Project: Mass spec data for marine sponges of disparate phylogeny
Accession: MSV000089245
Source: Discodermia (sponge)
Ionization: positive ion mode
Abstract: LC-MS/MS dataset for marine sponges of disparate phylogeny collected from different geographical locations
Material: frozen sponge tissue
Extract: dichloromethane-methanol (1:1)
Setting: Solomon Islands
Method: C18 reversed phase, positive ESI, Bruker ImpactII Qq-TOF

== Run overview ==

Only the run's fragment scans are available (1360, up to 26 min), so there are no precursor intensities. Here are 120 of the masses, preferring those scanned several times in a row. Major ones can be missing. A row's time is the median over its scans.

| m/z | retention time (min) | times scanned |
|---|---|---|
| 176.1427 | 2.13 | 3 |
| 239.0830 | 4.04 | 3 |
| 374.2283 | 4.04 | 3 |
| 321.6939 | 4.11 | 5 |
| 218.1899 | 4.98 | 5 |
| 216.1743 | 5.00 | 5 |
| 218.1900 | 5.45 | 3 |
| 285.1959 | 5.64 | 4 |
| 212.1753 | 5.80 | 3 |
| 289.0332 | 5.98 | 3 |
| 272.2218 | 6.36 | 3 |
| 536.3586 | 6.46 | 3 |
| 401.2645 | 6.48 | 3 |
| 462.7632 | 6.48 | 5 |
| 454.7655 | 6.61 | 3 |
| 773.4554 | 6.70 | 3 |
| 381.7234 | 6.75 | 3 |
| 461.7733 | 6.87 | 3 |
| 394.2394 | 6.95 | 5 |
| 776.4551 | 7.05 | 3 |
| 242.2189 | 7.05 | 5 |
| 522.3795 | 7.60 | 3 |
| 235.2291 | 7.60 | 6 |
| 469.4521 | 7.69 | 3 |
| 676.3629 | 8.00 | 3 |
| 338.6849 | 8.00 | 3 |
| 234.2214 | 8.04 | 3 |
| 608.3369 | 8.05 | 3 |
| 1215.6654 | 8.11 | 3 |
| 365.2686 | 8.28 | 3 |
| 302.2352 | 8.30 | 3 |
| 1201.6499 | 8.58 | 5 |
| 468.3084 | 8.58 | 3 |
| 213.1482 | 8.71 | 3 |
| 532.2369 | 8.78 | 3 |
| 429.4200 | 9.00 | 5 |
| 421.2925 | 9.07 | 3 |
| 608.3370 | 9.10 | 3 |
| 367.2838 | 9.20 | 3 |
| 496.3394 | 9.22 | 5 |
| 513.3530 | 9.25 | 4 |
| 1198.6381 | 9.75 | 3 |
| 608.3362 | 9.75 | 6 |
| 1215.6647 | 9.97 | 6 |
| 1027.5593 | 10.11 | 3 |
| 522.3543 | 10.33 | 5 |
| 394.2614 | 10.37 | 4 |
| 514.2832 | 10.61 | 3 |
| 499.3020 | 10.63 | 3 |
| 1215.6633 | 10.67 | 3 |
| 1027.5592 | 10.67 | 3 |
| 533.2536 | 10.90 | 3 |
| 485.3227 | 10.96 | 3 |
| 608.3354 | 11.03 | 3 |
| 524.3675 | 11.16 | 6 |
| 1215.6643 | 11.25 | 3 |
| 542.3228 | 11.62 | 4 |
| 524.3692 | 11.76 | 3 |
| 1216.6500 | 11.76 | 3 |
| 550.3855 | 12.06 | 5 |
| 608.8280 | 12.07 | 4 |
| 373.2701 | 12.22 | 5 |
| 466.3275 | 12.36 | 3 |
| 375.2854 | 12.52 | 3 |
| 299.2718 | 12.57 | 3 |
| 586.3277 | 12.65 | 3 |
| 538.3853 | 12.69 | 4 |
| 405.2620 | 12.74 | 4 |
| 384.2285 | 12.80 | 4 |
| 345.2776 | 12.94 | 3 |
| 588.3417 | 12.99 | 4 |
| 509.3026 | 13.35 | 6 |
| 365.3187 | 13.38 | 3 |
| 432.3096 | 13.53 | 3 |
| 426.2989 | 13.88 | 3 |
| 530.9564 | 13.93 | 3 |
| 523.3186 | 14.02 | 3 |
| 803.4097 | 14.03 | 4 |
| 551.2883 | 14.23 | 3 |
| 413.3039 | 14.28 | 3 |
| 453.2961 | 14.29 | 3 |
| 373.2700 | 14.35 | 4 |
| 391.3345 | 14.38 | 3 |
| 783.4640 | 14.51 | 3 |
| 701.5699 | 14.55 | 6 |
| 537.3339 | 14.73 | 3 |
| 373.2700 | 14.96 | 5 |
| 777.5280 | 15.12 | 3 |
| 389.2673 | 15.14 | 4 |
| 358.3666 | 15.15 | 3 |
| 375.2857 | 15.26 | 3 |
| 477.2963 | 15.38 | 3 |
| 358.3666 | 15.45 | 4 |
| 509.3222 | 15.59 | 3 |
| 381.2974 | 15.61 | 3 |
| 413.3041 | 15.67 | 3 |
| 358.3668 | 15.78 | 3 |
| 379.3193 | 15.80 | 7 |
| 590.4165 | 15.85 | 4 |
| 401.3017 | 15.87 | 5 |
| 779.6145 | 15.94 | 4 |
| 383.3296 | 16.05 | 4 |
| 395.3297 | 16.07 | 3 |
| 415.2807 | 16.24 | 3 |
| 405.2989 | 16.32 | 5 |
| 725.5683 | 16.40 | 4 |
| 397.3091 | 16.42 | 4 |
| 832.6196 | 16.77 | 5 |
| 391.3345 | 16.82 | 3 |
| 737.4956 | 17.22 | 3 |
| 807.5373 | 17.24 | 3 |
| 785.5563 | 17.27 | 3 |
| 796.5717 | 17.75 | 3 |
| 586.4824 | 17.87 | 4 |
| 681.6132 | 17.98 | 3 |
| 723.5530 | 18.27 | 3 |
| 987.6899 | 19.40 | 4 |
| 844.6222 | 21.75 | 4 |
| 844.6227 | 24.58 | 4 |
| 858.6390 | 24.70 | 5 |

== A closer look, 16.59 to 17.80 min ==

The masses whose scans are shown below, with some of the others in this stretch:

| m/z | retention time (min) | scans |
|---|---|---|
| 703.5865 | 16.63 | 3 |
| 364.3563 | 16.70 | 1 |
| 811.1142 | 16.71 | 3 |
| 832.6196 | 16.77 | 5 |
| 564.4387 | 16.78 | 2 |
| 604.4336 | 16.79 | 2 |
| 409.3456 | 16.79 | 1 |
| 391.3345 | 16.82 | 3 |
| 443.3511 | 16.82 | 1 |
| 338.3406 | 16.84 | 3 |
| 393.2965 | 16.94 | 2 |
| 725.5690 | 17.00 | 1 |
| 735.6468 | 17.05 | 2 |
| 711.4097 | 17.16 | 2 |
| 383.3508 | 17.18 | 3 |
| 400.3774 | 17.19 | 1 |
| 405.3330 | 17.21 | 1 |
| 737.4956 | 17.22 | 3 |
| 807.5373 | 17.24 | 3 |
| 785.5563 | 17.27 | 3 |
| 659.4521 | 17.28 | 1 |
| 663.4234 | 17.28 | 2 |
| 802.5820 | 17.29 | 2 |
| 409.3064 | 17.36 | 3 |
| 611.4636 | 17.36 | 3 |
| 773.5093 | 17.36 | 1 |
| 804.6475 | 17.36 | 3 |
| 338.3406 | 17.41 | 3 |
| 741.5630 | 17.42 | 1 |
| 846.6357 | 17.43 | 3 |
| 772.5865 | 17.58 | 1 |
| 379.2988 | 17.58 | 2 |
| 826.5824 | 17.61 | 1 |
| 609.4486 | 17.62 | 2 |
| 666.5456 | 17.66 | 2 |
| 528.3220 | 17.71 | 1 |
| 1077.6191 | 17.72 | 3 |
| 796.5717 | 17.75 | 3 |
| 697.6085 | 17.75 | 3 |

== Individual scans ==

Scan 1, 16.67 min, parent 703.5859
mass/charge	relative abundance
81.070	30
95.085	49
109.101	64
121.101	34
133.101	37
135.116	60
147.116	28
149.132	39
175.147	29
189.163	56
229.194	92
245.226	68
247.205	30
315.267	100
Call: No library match. Candidate ion formulas, none certain: C44H79O6+ 0.58. The first would be C44H78O6 as [M+H]+. Under C44H79O6+: assigned ions: 315.267 C22H35O+, 247.205 C17H27O+, 245.226 C18H29+, 229.194 C17H25+, 189.163 C14H21+, 175.147 C13H19+, 149.132 C11H17+, 147.116 C11H15+, 135.116 C10H15+, 133.101 C10H13+, 121.101 C9H13+, 109.101 C8H13+, 95.085 C7H11+, 81.070 C6H9+.

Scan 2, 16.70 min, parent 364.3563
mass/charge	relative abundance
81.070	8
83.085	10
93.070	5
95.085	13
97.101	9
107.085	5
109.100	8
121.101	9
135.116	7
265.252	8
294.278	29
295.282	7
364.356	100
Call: Tentative composition C24H46NO+.
Annotated peaks: 81.070 C6H9+ | 83.085 C6H11+ | 93.070 C7H9+ | 95.085 C7H11+ | 97.101 C7H13+ | 107.085 C8H11+ | 109.100 C8H13+ | 121.101 C9H13+ | 135.116 C10H15+ | 265.252 C18H33O+ (loss of C6H13N) | 294.278 C19H36NO+ (loss of C5H10) | 364.356 precursor

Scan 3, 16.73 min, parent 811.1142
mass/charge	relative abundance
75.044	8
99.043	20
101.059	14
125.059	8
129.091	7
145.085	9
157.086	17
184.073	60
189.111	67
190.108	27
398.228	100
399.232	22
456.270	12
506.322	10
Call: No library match. No formula scored well. Fragments with one fitting formula: 157.086 C8H13O3+, 75.044 C3H7O2+.

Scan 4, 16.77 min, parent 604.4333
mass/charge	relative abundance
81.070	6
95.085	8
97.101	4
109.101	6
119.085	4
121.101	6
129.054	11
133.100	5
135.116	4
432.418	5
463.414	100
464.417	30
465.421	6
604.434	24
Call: Tentative composition C32H63NO7P+. Likely class: Glycerophospholipids.
Annotated peaks: 81.070 C6H9+ | 95.085 C7H11+ | 97.101 C7H13+ | 109.101 C8H13+ | 121.101 C9H13+ | 129.054 C6H9O3+ | 133.100 C10H13+ | 432.418 C29H54NO+ | 463.414 C30H55O3+ | 604.434 precursor

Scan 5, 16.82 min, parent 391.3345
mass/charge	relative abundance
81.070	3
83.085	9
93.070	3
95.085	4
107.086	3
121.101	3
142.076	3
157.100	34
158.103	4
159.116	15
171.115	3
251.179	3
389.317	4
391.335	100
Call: Composition C29H43+; not identified further. This ion alone may not settle the call.
Annotated peaks: 81.070 C6H9+ | 83.085 C6H11+ | 93.070 C7H9+ | 95.085 C7H11+ | 107.086 C8H11+ | 121.101 C9H13+ | 157.100 C12H13+ | 159.116 C12H15+ | 171.115 C13H15+ | 251.179 C19H23+ | 391.335 precursor

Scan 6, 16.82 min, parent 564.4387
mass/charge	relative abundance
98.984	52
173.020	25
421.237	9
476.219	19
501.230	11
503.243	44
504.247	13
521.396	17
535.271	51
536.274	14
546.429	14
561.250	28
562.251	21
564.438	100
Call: Tentative composition C30H63NO6P+.

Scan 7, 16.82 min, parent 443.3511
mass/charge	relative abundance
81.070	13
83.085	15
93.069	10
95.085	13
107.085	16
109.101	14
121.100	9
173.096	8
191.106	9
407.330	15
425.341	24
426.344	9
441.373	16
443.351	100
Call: C29H47O3+; most likely C29H46O3 as [M+H]+. No structure assigned. Likely class: Steroids and steroid derivatives.
Annotated peaks: 81.070 C6H9+ | 83.085 C6H11+ | 93.069 C7H9+ | 95.085 C7H11+ | 107.085 C8H11+ | 109.101 C8H13+ | 121.100 C9H13+ | 173.096 C12H13O+ | 191.106 C12H15O2+ | 407.330 C29H43O+ (loss of 2 H2O) | 425.341 C29H45O2+ (loss of H2O) | 443.351 precursor
Possible structures for C29H46O3 [M+H]+ (probability): CC(CCC(C)C1CCC2C3=CC(=O)C4(O)CC(O)CCC4(C)C3CCC21C)C1CC1C: 7% | 7-dehydroporiferasterol peroxide, CCC(C=CC(C)C1CCC2C1(C)CCC1C23C=CC2(CC(O)CCC12C)OO3)C(C)C: 4% | CC(=CC(C)C1CCC2C1(C)CCC1C23C=CC2(CC(O)CCC12C)OO3)C(C)C(C)C: 3% | something else: 86%

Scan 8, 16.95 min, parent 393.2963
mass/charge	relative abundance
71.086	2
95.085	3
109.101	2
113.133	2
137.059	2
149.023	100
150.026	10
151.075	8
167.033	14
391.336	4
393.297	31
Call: C22H42NaO4+; most likely C22H42O4 as [M+Na]+. No structure assigned.

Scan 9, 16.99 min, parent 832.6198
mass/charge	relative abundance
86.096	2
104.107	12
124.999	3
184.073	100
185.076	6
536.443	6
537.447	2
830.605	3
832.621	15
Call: Tentative composition C47H88NNaO7P+. This ion alone may not settle the call.
Annotated peaks: 104.107 C5H14NO+ | 832.621 precursor

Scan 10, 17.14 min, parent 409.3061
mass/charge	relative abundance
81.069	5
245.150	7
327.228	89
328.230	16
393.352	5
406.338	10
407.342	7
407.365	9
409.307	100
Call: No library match. Candidate ion formulas, none certain: C23H41N2O4+ 0.21. Fragments with one fitting formula: 81.069 C6H9+.

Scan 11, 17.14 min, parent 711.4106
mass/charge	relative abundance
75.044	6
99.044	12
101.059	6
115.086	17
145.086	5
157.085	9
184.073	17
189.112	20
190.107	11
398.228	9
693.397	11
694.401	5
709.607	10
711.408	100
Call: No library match. No formula scored well. Mass differences fit H2O to 693.397. Fragments with one fitting formula: 145.086 C7H13O3+, 115.086 C5H11N2O+, 75.044 C3H7O2+.

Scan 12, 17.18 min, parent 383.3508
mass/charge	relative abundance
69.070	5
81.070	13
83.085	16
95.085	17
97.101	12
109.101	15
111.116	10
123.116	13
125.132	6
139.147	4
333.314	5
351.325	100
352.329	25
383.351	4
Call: C24H47O3+; most likely C24H46O3 as [M+H]+. No structure assigned.
Annotated peaks: 69.070 C5H9+ | 81.070 C6H9+ | 83.085 C6H11+ | 95.085 C7H11+ | 97.101 C7H13+ | 109.101 C8H13+ | 111.116 C8H15+ | 123.116 C9H15+ | 125.132 C9H17+ | 139.147 C10H19+ | 333.314 C23H41O+ | 351.325 C23H43O2+ (loss of CH4O) | 383.351 precursor

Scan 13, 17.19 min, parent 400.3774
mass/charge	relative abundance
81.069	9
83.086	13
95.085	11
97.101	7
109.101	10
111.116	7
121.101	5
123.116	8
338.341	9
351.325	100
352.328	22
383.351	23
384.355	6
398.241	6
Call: Comes out with scan 12, and together they fit one molecule, C24H46O3, as [M+H]+ there and [M+NH4]+ here. The ion is then C24H50NO3+.
Annotated peaks: 81.069 C6H9+ | 83.086 C6H11+ | 95.085 C7H11+ | 97.101 C7H13+ | 109.101 C8H13+ | 111.116 C8H15+ | 121.101 C9H13+ | 123.116 C9H15+ | 338.341 C22H44NO+ (loss of C2H6O2) | 351.325 C23H43O2+ | 383.351 C24H47O3+ (loss of NH3)

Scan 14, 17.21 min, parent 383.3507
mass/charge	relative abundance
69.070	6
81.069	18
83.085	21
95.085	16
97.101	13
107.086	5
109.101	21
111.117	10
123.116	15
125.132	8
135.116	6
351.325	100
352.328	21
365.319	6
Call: C24H47O3+; most likely C24H46O3 as [M+H]+. No structure assigned.
Annotated peaks: 69.070 C5H9+ | 81.069 C6H9+ | 83.085 C6H11+ | 95.085 C7H11+ | 97.101 C7H13+ | 107.086 C8H11+ | 109.101 C8H13+ | 111.117 C8H15+ | 123.116 C9H15+ | 125.132 C9H17+ | 135.116 C10H15+ | 351.325 C23H43O2+ (loss of CH4O)

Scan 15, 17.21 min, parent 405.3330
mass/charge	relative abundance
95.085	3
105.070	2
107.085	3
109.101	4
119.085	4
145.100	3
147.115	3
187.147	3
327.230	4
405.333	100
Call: Elutes with scan 12, and together they fit one molecule, C24H46O3, as [M+H]+ there and [M+Na]+ here. Tentatively methyl 4-oxotricosanoate, CCCCCCCCCCCCCCCCCCCC(=O)CCC(=O)OC or a related isomer (C24H46O3, [M+Na]+). This ion alone may not settle the call.
Annotated peaks: 95.085 C7H11+ | 105.070 C8H9+ | 107.085 C8H11+ | 109.101 C8H13+ | 119.085 C9H11+ | 145.100 C11H13+ | 147.115 C11H15+ | 187.147 C14H19+ | 405.333 precursor

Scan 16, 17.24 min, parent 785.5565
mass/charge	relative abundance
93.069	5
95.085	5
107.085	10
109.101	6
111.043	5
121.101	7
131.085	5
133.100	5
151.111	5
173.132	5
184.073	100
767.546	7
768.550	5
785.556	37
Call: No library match. No formula scored well. Fragments with one fitting formula: 173.132 C13H17+, 131.085 C10H11+, 121.101 C9H13+, 109.101 C8H13+, 107.085 C8H11+, 93.069 C7H9+.

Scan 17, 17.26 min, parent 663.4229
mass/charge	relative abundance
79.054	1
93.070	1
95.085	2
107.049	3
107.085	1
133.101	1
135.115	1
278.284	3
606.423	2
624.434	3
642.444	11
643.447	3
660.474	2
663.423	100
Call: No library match. No formula scored well. Fragments with one fitting formula: 133.101 C10H13+, 107.085 C8H11+, 95.085 C7H11+, 93.070 C7H9+, 79.054 C6H7+.

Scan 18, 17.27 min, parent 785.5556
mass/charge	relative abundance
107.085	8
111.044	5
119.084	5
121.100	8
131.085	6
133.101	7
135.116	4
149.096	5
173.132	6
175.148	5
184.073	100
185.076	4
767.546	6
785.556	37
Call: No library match. No formula scored well. Fragments with one fitting formula: 173.132 C13H17+, 133.101 C10H13+, 131.085 C10H11+, 121.100 C9H13+, 119.084 C9H11+, 111.044 C6H7O2+, 107.085 C8H11+.

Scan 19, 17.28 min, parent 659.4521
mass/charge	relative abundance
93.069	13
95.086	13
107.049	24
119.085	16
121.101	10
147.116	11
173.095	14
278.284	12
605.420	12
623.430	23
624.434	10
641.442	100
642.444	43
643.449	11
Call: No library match. Candidate ion formulas, none certain: C39H63O8+ 0.87. The first would be C39H62O8 as [M+H]+. Under C39H63O8+: fragment formulas: 641.442 C39H61O7+, 623.430 C39H59O6+, 605.420 C39H57O5+, 173.095 C12H13O+, 147.116 C11H15+, 121.101 C9H13+, 119.085 C9H11+, 107.049 C7H7O+, 95.086 C7H11+, 93.069 C7H9+. Mass differences fit H2O to 641.442, 2 H2O to 623.430, 3 H2O to 605.420.

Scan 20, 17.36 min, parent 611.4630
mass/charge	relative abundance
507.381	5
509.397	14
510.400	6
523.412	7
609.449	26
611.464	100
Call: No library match. Candidate ion formulas, none certain: C32H68O8P+ 0.22.

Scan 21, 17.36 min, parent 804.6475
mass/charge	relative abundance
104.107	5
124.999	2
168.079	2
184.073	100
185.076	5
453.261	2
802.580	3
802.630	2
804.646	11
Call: phosphatidylcholine; PC 37:0; C45H90NO8P; [M+H]+. Sum composition; the individual chains are not resolved.
Annotated peaks: 104.107 C5H14NO+ | 184.073 C5H15NO4P+ | 804.646 precursor

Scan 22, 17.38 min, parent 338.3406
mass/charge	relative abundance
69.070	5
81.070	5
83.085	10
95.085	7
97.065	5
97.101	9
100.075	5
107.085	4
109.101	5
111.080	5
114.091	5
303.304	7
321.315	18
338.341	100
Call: C22H44NO+; most likely C22H43NO as [M+H]+. No structure assigned. Likely class: Fatty Acyls.
Annotated peaks: 69.070 C5H9+ | 81.070 C6H9+ | 83.085 C6H11+ | 95.085 C7H11+ | 97.065 C6H9O+ | 97.101 C7H13+ | 100.075 C5H10NO+ | 107.085 C8H11+ | 109.101 C8H13+ | 111.080 C7H11O+ | 114.091 C6H12NO+ | 303.304 C22H39+ (loss of H2O + NH3) | 321.315 C22H41O+ (loss of NH3) | 338.341 precursor

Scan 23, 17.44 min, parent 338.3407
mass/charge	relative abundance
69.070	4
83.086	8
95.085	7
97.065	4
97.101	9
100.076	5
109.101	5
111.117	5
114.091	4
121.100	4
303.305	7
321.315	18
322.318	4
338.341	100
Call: C22H44NO+; most likely C22H43NO as [M+H]+. No structure assigned. Likely class: Fatty Acyls.
Annotated peaks: 69.070 C5H9+ | 83.086 C6H11+ | 95.085 C7H11+ | 97.065 C6H9O+ | 97.101 C7H13+ | 100.076 C5H10NO+ | 109.101 C8H13+ | 111.117 C8H15+ | 114.091 C6H12NO+ | 121.100 C9H13+ | 303.305 C22H39+ (loss of H2O + NH3) | 321.315 C22H41O+ (loss of NH3) | 338.341 precursor

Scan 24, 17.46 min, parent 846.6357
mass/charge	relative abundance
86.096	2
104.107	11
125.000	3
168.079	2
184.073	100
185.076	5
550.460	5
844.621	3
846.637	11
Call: Level 3: PC O-42:7 | C50H88NO7P | [M+H]+.
Annotated peaks: 104.107 C5H14NO+ | 184.073 C5H15NO4P+ | 846.637 precursor

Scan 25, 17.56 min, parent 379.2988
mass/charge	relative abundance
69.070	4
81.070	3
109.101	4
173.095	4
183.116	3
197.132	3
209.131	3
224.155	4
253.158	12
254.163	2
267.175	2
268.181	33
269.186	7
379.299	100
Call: Tentative composition C27H39O+. A better scan would help confirm this.
Annotated peaks: 69.070 C5H9+ | 81.070 C6H9+ | 109.101 C8H13+ | 173.095 C12H13O+ | 183.116 C14H15+ | 197.132 C15H17+ | 209.131 C16H17+ | 224.155 C17H20+• | 253.158 C18H21O+ | 267.175 C19H23O+ | 268.181 C19H24O+• | 379.299 precursor

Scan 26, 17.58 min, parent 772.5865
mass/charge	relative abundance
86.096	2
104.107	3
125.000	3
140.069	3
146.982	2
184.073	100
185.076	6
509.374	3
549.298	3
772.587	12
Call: C43H83NO8P+; most likely C43H82NO8P as [M+H]+. No structure assigned. Likely class: Glycerophospholipids.
Annotated peaks: 184.073 C5H15NO4P+ | 772.587 precursor

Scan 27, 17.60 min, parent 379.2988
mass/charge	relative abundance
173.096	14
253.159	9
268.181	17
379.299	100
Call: Tentative composition C27H39O+.
Annotated peaks: 173.096 C12H13O+ | 253.159 C18H21O+ | 268.181 C19H24O+• | 379.299 precursor

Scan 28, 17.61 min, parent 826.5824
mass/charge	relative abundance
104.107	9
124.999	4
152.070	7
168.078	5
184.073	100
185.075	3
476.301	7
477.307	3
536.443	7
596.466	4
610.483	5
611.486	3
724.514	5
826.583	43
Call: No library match. No formula scored well. Fragments with one fitting formula: 152.070 C8H10NO2+, 104.107 C5H14NO+.

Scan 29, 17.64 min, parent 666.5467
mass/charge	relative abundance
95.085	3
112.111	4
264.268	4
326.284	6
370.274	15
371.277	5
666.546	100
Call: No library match. No formula scored well. Fragments with one fitting formula: 112.111 C7H14N+, 95.085 C7H11+.

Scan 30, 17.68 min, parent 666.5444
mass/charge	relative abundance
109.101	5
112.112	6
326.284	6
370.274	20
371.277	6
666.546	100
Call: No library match. No formula scored well. Fragments with one fitting formula: 112.112 C7H14N+, 109.101 C8H13+.

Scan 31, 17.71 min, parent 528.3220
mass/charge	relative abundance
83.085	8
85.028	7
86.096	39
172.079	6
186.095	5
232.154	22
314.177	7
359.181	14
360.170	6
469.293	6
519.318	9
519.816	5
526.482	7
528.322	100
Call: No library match. No formula scored well. Fragments with one fitting formula: 86.096 C5H12N+, 85.028 C4H5O2+, 83.085 C6H11+. Often a marker: 86.096 (leucine or isoleucine immonium); isomers are possible.

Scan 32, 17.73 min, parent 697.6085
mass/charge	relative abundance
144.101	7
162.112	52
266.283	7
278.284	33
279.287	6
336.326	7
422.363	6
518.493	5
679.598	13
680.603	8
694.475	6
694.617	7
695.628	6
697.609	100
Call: Tentative composition C41H81N2O6+.
Annotated peaks: 144.101 C7H14NO2+ | 162.112 C7H16NO3+ | 266.283 C18H36N+ | 278.284 C19H36N+ | 336.326 C22H42NO+ | 422.363 C26H48NO3+ | 518.493 C34H64NO2+ | 679.598 C41H79N2O5+ (loss of H2O) | 697.609 precursor

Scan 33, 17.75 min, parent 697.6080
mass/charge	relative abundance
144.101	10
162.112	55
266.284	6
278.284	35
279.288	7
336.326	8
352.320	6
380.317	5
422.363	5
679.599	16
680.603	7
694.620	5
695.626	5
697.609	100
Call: Tentative composition C41H81N2O6+.
Annotated peaks: 144.101 C7H14NO2+ | 162.112 C7H16NO3+ | 266.284 C18H36N+ | 278.284 C19H36N+ | 336.326 C22H42NO+ | 352.320 C22H42NO2+ | 422.363 C26H48NO3+ | 679.599 C41H79N2O5+ (loss of H2O) | 697.609 precursor

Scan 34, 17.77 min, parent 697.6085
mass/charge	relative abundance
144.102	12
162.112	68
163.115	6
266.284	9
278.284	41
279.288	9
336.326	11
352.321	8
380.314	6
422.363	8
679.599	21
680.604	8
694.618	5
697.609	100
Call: Tentative composition C41H81N2O6+.
Annotated peaks: 144.102 C7H14NO2+ | 162.112 C7H16NO3+ | 266.284 C18H36N+ | 278.284 C19H36N+ | 336.326 C22H42NO+ | 352.321 C22H42NO2+ | 380.314 C23H42NO3+ | 422.363 C26H48NO3+ | 679.599 C41H79N2O5+ (loss of H2O) | 697.609 precursor

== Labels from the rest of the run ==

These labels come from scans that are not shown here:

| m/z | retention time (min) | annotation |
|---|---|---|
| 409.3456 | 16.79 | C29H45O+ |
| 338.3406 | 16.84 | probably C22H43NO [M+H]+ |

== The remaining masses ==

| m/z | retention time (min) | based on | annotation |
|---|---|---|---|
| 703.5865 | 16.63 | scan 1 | not assigned |
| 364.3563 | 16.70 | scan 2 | tentatively C24H46NO+ |
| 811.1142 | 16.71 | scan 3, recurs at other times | not assigned (perhaps background, or a peak's tail) |
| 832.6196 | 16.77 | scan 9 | tentatively C47H88NNaO7P+ |
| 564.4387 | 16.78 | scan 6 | tentatively C30H63NO6P+ |
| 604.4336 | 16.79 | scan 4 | tentatively C32H63NO7P+ |
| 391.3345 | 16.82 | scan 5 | probably C29H43+ |
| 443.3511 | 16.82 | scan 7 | probably C29H46O3 [M+H]+ |
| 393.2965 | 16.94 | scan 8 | probably C22H42O4 [M+Na]+ |
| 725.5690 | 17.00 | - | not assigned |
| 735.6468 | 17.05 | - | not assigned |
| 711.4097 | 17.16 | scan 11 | not assigned |
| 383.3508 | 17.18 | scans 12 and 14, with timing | probably [M+H]+ of the molecule that gives 405.3330 (tentatively methyl 4-oxotricosanoate or an isomer) |
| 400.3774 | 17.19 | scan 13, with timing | probably [M+NH4]+ of the molecule that gives 405.3330 (tentatively methyl 4-oxotricosanoate or an isomer) |
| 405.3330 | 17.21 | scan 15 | tentatively methyl 4-oxotricosanoate or an isomer, C24H46O3 [M+Na]+ |
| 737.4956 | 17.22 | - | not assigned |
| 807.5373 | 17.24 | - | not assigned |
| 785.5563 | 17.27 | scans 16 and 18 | not assigned |
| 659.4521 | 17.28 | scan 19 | not assigned |
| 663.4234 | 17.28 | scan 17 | not assigned |
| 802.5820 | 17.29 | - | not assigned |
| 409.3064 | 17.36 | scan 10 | not assigned |
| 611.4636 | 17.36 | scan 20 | not assigned |
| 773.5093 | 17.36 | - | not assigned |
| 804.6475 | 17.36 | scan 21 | PC 37:0, C45H90NO8P [M+H]+ |
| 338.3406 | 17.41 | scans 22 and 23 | probably C22H43NO [M+H]+ |
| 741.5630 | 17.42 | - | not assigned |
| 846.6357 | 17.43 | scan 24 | PC O-42:7, C50H88NO7P [M+H]+ |
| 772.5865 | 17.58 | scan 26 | probably C43H82NO8P [M+H]+ |
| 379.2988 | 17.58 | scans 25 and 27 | tentatively C27H39O+ |
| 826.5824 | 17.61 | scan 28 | not assigned |
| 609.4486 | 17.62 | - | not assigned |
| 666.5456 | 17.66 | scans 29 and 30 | not assigned |
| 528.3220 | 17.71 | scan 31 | not assigned |
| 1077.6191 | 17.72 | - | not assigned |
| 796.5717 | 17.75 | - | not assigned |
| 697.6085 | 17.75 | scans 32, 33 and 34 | tentatively C41H81N2O6+ |

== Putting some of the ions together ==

- At 17.21 min, 3 masses probably come from one molecule, tentatively methyl 4-oxotricosanoate or an isomer (C24H46O3): 405.3330 [M+Na]+, 383.3508 [M+H]+ and 400.3774 [M+NH4]+.